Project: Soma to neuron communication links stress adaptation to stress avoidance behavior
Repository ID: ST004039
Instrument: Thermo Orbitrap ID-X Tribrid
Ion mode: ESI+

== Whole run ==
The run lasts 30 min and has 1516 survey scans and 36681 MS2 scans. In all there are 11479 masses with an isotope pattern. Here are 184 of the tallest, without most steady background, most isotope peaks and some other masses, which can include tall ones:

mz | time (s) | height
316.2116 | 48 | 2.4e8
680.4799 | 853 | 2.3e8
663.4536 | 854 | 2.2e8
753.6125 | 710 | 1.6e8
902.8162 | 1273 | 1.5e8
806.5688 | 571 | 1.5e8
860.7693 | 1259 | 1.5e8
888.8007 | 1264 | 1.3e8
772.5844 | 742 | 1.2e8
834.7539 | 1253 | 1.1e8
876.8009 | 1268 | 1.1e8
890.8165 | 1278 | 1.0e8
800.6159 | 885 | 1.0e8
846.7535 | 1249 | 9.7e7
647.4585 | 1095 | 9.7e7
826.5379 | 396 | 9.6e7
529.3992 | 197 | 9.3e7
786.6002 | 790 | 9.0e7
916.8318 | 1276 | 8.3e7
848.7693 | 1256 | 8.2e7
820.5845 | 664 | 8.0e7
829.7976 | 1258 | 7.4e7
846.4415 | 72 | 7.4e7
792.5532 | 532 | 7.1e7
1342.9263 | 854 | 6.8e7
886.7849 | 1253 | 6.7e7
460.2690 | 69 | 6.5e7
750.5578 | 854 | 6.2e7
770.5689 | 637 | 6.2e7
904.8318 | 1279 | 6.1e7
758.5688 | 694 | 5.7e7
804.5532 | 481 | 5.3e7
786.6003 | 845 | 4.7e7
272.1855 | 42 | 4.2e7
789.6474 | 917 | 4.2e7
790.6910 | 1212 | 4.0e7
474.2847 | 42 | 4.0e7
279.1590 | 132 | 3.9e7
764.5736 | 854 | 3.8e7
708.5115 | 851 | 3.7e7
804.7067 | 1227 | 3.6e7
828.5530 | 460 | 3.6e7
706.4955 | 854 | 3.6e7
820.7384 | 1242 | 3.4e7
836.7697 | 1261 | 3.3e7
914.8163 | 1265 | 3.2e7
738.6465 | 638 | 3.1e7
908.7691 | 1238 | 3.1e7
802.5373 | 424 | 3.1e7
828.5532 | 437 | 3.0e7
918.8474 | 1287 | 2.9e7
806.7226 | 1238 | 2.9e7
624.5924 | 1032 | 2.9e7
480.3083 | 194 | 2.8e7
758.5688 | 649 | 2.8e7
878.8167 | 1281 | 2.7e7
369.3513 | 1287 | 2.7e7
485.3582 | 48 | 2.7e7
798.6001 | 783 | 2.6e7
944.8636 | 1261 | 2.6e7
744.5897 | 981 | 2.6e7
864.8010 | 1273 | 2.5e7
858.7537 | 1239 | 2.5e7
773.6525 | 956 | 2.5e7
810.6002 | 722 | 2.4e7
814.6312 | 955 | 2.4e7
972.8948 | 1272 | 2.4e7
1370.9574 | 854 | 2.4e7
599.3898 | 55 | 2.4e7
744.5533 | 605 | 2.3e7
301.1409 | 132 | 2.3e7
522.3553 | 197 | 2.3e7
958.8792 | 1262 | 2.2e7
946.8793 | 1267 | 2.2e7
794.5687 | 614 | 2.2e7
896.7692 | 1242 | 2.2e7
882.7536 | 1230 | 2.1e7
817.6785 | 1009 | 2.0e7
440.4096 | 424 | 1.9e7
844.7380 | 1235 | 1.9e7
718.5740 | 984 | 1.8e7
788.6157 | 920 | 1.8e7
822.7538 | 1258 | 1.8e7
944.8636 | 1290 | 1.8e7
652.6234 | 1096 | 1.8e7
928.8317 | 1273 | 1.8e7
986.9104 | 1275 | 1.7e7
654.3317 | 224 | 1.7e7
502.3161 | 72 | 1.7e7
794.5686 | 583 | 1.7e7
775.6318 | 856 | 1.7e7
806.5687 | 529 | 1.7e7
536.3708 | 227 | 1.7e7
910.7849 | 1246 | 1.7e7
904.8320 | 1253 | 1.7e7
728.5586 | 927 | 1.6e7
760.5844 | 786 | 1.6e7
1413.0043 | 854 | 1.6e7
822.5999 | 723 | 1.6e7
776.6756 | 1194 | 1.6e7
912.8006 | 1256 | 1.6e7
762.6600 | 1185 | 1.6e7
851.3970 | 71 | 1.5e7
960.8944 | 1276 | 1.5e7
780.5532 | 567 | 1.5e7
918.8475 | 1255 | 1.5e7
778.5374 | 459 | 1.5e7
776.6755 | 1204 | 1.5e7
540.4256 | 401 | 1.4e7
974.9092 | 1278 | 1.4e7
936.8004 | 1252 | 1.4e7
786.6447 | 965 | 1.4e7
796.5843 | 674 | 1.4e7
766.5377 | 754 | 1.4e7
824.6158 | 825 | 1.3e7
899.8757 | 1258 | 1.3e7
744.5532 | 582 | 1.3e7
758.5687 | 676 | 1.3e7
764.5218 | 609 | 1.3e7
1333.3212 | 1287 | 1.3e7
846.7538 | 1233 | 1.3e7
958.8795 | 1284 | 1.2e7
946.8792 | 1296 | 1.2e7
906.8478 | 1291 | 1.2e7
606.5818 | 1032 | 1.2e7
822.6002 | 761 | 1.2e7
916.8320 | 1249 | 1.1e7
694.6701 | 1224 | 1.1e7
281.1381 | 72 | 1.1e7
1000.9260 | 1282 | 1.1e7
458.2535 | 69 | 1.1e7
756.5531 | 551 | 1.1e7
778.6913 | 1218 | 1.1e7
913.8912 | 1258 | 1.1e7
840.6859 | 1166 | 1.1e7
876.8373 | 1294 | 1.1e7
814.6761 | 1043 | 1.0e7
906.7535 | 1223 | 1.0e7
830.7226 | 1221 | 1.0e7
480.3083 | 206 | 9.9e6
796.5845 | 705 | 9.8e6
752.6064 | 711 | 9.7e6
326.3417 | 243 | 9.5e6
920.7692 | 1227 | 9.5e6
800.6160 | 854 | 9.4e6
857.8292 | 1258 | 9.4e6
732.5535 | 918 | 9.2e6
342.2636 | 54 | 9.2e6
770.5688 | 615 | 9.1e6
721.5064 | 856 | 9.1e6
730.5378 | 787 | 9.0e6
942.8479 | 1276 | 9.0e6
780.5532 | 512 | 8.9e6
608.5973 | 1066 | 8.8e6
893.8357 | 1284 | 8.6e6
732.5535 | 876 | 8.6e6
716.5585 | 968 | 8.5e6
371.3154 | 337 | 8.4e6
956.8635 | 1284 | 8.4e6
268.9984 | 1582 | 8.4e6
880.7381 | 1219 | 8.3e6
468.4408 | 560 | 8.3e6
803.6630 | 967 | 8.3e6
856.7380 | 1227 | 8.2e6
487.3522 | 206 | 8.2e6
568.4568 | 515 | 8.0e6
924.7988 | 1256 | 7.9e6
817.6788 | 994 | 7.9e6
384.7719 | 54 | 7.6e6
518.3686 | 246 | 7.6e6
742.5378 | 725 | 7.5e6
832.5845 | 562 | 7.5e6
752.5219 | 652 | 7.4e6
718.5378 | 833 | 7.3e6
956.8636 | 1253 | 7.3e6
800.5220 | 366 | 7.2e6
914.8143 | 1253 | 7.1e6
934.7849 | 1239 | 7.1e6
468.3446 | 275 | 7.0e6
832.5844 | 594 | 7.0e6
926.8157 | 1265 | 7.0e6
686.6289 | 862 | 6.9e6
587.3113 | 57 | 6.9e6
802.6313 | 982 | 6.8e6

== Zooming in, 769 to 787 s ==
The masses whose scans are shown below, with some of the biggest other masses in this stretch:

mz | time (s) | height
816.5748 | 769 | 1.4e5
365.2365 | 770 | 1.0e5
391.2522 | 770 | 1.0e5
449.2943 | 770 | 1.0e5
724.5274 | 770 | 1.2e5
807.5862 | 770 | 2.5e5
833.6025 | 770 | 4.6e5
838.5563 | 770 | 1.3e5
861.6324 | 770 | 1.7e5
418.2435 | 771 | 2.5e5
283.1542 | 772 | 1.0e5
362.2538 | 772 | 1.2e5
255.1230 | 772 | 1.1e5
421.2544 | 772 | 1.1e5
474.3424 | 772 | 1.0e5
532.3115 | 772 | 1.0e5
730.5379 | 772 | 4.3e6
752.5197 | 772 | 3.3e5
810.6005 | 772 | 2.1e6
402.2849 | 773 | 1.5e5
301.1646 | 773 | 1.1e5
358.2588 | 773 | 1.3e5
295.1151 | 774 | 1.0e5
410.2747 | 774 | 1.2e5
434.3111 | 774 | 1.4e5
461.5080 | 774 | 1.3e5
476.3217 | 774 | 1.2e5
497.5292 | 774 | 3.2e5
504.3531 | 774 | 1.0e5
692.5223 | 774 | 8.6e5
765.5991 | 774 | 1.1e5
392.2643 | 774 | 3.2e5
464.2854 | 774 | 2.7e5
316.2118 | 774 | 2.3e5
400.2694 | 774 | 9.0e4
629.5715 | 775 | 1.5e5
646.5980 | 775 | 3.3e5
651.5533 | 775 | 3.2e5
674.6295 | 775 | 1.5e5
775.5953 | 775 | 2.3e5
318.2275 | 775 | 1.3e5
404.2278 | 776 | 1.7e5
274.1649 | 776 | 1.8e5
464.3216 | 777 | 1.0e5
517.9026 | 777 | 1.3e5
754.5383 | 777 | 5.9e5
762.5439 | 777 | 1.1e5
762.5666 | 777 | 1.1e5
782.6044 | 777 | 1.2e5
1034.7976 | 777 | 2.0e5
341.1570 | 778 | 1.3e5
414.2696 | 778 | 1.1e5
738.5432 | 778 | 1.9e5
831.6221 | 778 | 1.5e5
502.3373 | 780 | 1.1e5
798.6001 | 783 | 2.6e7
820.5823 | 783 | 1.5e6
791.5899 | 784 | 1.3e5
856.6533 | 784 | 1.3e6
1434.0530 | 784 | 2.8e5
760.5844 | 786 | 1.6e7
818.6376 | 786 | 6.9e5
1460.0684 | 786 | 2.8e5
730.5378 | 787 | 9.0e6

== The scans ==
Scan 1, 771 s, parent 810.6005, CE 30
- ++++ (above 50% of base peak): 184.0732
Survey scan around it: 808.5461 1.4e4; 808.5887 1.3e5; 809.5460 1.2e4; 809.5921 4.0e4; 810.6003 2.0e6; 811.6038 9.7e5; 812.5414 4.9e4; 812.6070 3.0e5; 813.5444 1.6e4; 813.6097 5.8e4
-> Likely formula C46H84NO8P ([M+H]+, ion C46H85NO8P+).
Fragment ions: 184.0732 C5H15NO4P+

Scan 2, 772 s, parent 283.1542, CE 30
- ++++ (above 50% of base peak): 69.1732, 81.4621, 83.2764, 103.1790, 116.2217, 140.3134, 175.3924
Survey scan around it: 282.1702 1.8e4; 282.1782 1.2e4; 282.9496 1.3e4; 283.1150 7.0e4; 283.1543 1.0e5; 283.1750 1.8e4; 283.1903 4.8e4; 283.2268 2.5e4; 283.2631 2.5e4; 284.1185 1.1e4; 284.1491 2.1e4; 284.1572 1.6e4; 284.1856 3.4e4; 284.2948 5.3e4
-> Composition C15H23O5+; not identified further. May be an in-source fragment. Much of the strong signal is not assigned to this ion. The spectrum may be mixed.

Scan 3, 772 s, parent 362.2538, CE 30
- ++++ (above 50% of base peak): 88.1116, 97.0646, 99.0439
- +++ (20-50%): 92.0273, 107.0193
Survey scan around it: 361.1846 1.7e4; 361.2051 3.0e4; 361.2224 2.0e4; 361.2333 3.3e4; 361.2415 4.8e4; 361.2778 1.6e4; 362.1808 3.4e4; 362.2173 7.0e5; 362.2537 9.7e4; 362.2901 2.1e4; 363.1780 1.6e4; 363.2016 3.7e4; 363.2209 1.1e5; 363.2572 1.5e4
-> Composition C18H36NO6+; not identified further. A better scan would help confirm this. The spectrum may be mixed.
Fragment ions: 88.1116 C5H14N+ | 97.0646 C6H9O+ | 99.0439 C5H7O2+

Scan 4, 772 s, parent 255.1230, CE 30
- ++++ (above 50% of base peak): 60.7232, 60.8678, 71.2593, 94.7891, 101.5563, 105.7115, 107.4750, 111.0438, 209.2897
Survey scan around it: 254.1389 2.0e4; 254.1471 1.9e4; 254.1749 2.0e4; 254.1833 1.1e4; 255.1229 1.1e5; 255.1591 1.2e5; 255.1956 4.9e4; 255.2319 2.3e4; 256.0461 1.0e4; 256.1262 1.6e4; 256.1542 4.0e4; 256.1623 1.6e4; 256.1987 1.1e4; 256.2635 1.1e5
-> Ion formula probably C13H19O5+. This ion alone may not settle the call. Much of the strong signal is not assigned to this ion. The spectrum may be mixed.

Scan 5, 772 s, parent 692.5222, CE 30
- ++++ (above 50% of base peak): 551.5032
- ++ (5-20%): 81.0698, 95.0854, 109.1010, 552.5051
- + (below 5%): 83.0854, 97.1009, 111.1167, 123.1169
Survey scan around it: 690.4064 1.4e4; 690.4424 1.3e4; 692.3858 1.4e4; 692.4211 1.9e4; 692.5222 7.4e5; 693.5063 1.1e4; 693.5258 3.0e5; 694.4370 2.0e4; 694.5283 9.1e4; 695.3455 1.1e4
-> [M+H]+ of PE 32:0, C37H74NO8P (rule-based lipid annotation).
Fragment ions: 81.0698 C6H9+ | 83.0854 C6H11+ | 95.0854 C7H11+ | 97.1009 C7H13+ | 109.1010 C8H13+ | 111.1167 C8H15+ | 123.1169 C9H15+ | 551.5032 C35H67O4+ (C2H8NO4P lost)

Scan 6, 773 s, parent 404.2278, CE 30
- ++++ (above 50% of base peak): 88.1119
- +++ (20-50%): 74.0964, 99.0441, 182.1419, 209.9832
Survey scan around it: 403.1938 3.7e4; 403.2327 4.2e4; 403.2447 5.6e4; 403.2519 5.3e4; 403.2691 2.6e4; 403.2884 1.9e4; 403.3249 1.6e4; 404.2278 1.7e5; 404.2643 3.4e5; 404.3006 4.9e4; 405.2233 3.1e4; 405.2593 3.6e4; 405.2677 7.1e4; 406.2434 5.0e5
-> Small ions: 99.0441 C5H7O2+, 88.1119 C5H14N+, 74.0964 C4H12N+. The spectrum may be mixed.

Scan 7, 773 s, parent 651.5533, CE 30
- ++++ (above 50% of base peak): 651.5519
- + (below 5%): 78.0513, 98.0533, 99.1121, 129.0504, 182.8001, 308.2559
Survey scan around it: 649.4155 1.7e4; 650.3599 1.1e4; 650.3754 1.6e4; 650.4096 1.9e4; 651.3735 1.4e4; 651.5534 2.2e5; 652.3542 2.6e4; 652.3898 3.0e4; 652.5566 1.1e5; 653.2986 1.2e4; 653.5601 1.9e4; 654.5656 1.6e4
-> Ion formula probably C38H76NaO6+. This ion alone may not settle the call.

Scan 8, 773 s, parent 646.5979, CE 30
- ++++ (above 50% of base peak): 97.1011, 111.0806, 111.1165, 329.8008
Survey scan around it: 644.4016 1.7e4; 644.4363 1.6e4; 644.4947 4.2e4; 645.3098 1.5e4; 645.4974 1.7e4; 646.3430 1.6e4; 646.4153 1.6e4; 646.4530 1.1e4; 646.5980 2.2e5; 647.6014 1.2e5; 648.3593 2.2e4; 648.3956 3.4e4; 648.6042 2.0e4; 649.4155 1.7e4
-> Appears at about the same time as scan 7, and the two masses fit one molecule, C38H76O6, as [M+Na]+ there and [M+NH4]+ here. That would make the ion C38H80NO6+.
Fragment ions: 97.1011 C7H13+ | 111.0806 C7H11O+ | 111.1165 C8H15+

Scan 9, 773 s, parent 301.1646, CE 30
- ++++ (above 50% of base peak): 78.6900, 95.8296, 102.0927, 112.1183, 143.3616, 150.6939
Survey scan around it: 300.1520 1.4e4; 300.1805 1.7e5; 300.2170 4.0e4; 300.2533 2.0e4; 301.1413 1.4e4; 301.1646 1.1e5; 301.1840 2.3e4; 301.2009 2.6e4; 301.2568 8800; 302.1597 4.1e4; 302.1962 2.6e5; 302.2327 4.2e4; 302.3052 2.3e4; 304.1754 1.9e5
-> Ion formula probably C15H25O6+. This ion alone may not settle the call. Much of the strong signal is not assigned to this ion.

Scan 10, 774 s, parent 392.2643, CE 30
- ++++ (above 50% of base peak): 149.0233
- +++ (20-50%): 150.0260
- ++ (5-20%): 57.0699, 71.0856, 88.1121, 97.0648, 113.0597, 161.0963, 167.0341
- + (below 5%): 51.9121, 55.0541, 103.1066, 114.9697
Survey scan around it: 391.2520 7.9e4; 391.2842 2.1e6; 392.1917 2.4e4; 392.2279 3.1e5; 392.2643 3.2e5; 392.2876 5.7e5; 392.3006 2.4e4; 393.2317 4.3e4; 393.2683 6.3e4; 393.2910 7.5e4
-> Ion formula probably C19H38NO7+. This ion alone may not settle the call. The spectrum may be mixed.
Fragment ions: 55.0541 C4H7+ | 57.0699 C4H9+ | 71.0856 C5H11+ | 88.1121 C5H14N+ | 97.0648 C6H9O+ | 113.0597 C6H9O2+ | 149.0233 C8H5O3+ | 161.0963 C11H13O+ | 167.0341 C8H7O4+

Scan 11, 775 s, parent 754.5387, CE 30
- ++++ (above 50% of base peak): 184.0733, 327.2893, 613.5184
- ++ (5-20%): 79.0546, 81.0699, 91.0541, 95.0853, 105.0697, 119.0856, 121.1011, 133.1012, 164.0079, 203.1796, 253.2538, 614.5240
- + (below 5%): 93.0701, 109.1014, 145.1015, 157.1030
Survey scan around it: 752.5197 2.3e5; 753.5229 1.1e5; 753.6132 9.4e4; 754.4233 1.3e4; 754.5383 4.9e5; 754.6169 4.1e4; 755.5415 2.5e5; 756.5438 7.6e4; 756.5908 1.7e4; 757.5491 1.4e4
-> Composition C42H77NO8P+; not identified further.
Fragment ions: 79.0546 C6H7+ | 81.0699 C6H9+ | 91.0541 C7H7+ | 93.0701 C7H9+ | 95.0853 C7H11+ | 105.0697 C8H9+ | 109.1014 C8H13+ | 119.0856 C9H11+ | 121.1011 C9H13+ | 133.1012 C10H13+ | 145.1015 C11H13+ | 184.0733 C5H15NO4P+ | 203.1796 C15H23+ | 327.2893 C20H39O3+ | 613.5184 C40H69O4+ (C2H8NO4P lost)

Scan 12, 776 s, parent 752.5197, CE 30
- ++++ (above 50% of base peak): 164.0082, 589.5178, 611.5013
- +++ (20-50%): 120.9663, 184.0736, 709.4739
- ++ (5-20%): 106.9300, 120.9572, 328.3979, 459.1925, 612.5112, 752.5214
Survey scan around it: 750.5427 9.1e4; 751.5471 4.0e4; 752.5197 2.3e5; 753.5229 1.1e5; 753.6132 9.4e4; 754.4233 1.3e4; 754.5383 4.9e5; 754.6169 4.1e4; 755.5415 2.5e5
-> Composition C40H76NNaO8P+; not identified further. Class: Glycerophospholipids.
Fragment ions: 164.0082 C2H8NNaO4P+ | 589.5178 C38H69O4+ (C2H7NNaO4P lost) | 612.5112 C36H71NO4P+ (C4H5NaO4 lost) | 752.5214 C40H76NNaO8P+ precursor

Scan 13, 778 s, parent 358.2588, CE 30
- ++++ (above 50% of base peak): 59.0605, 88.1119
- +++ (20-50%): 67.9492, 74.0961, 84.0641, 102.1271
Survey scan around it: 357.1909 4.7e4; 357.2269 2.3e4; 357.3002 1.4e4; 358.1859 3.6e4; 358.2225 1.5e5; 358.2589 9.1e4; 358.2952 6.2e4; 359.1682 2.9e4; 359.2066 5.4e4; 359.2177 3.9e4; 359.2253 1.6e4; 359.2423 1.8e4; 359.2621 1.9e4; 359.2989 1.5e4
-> Ion formula probably C19H36NO5+. This ion alone may not settle the call. The spectrum may be mixed.
Fragment ions: 74.0961 C4H12N+ | 88.1119 C5H14N+ | 102.1271 C6H16N+

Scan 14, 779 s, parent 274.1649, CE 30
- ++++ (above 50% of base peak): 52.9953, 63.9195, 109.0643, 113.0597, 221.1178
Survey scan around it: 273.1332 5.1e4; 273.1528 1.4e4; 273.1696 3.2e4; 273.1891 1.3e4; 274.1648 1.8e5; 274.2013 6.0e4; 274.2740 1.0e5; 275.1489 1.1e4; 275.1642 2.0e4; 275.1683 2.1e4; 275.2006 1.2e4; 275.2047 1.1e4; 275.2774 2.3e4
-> Likely formula C13H20O5 ([M+NH4]+, ion C13H24NO5+). A better scan would help confirm this.
Fragment ions: 109.0643 C7H9O+ (C6H15NO4 lost) | 113.0597 C6H9O2+ (C7H15NO3 lost) | 221.1178 C13H17O3+ (2 H2O + NH3 lost)

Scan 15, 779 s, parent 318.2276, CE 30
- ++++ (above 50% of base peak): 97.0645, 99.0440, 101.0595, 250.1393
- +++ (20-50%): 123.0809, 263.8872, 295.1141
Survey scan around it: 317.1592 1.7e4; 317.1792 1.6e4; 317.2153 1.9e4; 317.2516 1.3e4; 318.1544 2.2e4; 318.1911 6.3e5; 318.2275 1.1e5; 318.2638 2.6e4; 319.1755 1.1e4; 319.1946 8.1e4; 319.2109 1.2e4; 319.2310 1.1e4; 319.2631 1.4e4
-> Ion formula probably C16H32NO5+. The spectrum may be mixed.
Fragment ions: 97.0645 C6H9O+ | 99.0440 C5H7O2+ | 101.0595 C5H9O2+ | 123.0809 C8H11O+

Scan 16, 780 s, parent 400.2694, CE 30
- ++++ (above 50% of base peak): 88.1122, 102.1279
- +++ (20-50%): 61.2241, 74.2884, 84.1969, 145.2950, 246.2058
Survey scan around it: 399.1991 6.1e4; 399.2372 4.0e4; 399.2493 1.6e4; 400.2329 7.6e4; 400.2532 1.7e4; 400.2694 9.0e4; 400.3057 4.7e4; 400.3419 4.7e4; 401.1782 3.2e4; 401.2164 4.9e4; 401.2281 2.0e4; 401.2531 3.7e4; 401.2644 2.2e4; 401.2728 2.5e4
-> Ion formula probably C21H38NO6+. The spectrum may be mixed.
Fragment ions: 88.1122 C5H14N+ | 102.1279 C6H16N+ | 246.2058 C13H28NO3+ (C8H10O3 lost)

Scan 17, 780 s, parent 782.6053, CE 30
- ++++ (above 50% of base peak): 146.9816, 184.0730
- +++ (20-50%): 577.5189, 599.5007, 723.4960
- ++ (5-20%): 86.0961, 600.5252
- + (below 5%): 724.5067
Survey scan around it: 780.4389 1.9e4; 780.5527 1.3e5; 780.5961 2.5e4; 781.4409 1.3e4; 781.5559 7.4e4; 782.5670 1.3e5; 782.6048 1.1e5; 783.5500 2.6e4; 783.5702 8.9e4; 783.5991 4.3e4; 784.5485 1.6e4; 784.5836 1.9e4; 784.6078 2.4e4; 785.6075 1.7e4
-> Ion formula probably C45H85NO7P+. A better scan would help confirm this. The spectrum may be mixed.
Fragment ions: 86.0961 C5H12N+ | 184.0730 C5H15NO4P+ | 577.5189 C37H69O4+ | 599.5007 C39H67O4+

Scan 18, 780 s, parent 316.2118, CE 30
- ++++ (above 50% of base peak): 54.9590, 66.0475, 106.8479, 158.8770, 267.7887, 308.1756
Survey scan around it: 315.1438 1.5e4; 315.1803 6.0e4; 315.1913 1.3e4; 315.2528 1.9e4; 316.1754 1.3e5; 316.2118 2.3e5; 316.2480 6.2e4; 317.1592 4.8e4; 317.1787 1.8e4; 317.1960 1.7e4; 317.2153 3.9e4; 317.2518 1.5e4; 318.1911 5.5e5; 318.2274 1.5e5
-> Ion formula probably C16H30NO5+. A better scan would help confirm this. Much of the strong signal is not assigned to this ion.

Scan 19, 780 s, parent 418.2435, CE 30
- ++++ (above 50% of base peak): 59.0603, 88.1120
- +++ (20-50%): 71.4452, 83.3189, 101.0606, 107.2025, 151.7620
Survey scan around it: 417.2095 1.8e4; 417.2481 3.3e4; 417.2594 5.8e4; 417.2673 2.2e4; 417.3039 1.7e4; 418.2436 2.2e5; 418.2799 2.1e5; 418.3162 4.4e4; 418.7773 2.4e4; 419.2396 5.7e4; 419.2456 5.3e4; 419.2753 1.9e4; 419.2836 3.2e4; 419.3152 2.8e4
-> Ion formula probably C20H36NO8+. A better scan would help confirm this. Much of the strong signal is not assigned to this ion. The spectrum may be mixed.

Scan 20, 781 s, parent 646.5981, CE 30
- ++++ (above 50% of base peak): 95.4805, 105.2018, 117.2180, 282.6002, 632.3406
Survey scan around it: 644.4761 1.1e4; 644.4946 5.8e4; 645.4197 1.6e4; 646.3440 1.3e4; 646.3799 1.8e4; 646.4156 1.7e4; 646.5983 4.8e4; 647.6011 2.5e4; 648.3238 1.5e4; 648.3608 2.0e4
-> Comes out with scan 7, and the two masses fit one molecule, C38H76O6, as [M+Na]+ there and [M+NH4]+ here. The ion is then C38H80NO6+.

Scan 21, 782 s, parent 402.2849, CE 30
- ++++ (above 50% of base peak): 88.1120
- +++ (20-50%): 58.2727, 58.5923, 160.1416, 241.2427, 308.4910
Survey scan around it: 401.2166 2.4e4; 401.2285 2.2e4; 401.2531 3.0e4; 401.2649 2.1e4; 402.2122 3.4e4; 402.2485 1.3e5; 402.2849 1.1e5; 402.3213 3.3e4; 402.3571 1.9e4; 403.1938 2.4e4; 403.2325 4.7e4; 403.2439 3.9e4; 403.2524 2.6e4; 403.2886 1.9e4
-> Ion formula probably C21H40NO6+. A better scan would help confirm this. Much of the strong signal is not assigned to this ion. The spectrum may be mixed.

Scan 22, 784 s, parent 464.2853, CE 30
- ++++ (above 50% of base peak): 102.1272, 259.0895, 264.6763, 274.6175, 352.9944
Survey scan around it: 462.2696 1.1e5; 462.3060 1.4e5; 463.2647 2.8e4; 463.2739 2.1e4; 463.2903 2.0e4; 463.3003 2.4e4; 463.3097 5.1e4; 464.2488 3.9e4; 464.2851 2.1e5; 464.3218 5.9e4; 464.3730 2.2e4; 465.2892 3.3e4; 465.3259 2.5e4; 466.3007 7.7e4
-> Ion formula probably C22H42NO9+. This ion alone may not settle the call. Much of the strong signal is not assigned to this ion.

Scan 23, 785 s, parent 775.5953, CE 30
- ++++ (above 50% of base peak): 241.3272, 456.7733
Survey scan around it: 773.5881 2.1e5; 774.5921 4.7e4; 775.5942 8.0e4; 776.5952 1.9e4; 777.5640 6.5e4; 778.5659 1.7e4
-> Ion formula probably C42H84N2O8P+. A better scan would help confirm this.

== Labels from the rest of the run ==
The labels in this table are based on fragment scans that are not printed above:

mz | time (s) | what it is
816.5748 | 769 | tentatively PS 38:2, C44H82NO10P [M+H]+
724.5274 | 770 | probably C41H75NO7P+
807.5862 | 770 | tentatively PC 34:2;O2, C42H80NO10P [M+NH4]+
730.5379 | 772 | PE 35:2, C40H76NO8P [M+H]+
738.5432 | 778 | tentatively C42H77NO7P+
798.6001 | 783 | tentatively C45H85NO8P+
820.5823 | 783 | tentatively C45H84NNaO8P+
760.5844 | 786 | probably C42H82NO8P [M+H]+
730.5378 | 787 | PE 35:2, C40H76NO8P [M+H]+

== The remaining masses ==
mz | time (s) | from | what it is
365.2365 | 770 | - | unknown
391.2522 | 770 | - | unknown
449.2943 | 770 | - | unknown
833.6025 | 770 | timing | probably [M+NH4]+ of the molecule that gives 816.5748 (tentatively PS 38:2)
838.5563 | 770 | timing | probably [M+Na]+ of the molecule that gives 816.5748 (tentatively PS 38:2)
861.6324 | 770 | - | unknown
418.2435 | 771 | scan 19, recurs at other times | tentatively C20H36NO8+ (the spectrum may be mixed) (perhaps background, or a peak's tail)
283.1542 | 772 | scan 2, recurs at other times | probably C15H23O5+ (the spectrum may be mixed) (perhaps background, or a peak's tail)
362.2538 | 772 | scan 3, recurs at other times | probably C18H36NO6+ (the spectrum may be mixed) (perhaps background, or a peak's tail)
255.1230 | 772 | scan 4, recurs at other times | tentatively C13H19O5+ (the spectrum may be mixed) (perhaps background, or a peak's tail)
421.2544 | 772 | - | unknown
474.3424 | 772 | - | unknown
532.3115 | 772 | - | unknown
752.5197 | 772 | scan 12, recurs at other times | C40H76NNaO8P+ (perhaps background, or a peak's tail)
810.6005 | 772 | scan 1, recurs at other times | probably C46H84NO8P [M+H]+ (perhaps background, or a peak's tail)
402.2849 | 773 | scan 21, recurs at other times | tentatively C21H40NO6+ (the spectrum may be mixed) (perhaps background, or a peak's tail)
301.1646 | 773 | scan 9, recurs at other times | tentatively C15H25O6+ (the spectrum may be mixed) (perhaps background, or a peak's tail)
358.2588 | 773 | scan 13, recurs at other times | tentatively C19H36NO5+ (the spectrum may be mixed) (perhaps background, or a peak's tail)
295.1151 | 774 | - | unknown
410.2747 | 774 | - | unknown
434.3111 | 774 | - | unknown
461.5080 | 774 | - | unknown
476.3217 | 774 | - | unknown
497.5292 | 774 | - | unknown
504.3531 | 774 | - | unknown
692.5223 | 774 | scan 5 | PE 32:0, C37H74NO8P [M+H]+
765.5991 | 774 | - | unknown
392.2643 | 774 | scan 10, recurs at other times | tentatively C19H38NO7+ (the spectrum may be mixed) (perhaps background, or a peak's tail)
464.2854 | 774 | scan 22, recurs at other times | tentatively C22H42NO9+ (the spectrum may be mixed) (perhaps background, or a peak's tail)
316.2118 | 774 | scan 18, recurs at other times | tentatively C16H30NO5+ (the spectrum may be mixed) (perhaps background, or a peak's tail)
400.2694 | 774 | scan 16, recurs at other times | tentatively C21H38NO6+ (the spectrum may be mixed) (perhaps background, or a peak's tail)
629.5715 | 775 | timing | probably [M+H]+ of the molecule that gives 651.5533 (tentatively C38H76O6)
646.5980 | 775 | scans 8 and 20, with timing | probably [M+NH4]+ of the molecule that gives 651.5533 (tentatively C38H76O6)
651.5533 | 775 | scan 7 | tentatively C38H76NaO6+, which with 629.5715 and 646.5980 fits [M+Na]+ of C38H76O6
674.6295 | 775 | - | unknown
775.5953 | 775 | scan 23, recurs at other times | tentatively C42H84N2O8P+ (perhaps background, or a peak's tail)
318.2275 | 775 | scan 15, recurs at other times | tentatively C16H32NO5+ (the spectrum may be mixed) (perhaps background, or a peak's tail)
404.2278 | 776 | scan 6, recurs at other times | unknown (perhaps background, or a peak's tail)
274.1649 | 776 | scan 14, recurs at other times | probably C13H20O5 [M+NH4]+ (perhaps background, or a peak's tail)
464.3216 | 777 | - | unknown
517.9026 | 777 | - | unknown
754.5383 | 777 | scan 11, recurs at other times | C42H77NO8P+ (perhaps background, or a peak's tail)
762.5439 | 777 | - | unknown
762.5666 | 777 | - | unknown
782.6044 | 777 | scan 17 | tentatively C45H85NO7P+ (the spectrum may be mixed)
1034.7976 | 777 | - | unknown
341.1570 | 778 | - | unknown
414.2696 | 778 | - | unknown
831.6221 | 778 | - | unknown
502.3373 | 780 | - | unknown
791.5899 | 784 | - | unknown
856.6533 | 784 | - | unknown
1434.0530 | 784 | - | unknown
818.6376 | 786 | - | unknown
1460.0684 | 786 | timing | probably [2M+H]+ of the molecule that gives 730.5378 (PE 35:2)

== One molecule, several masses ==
- At 769 s, 3 masses probably come from one molecule, tentatively PS 38:2 (C44H82NO10P): 816.5748 [M+H]+, 838.5563 [M+Na]+ and 833.6025 [M+NH4]+.
- At 775 s, 3 masses probably come from one molecule, C38H76O6: 651.5533 [M+Na]+, 629.5715 [M+H]+ and 646.5980 [M+NH4]+.
- At 787 s, 2 masses probably come from one molecule, PE 35:2 (C40H76NO8P): 730.5378 [M+H]+ and 1460.0684 [2M+H]+.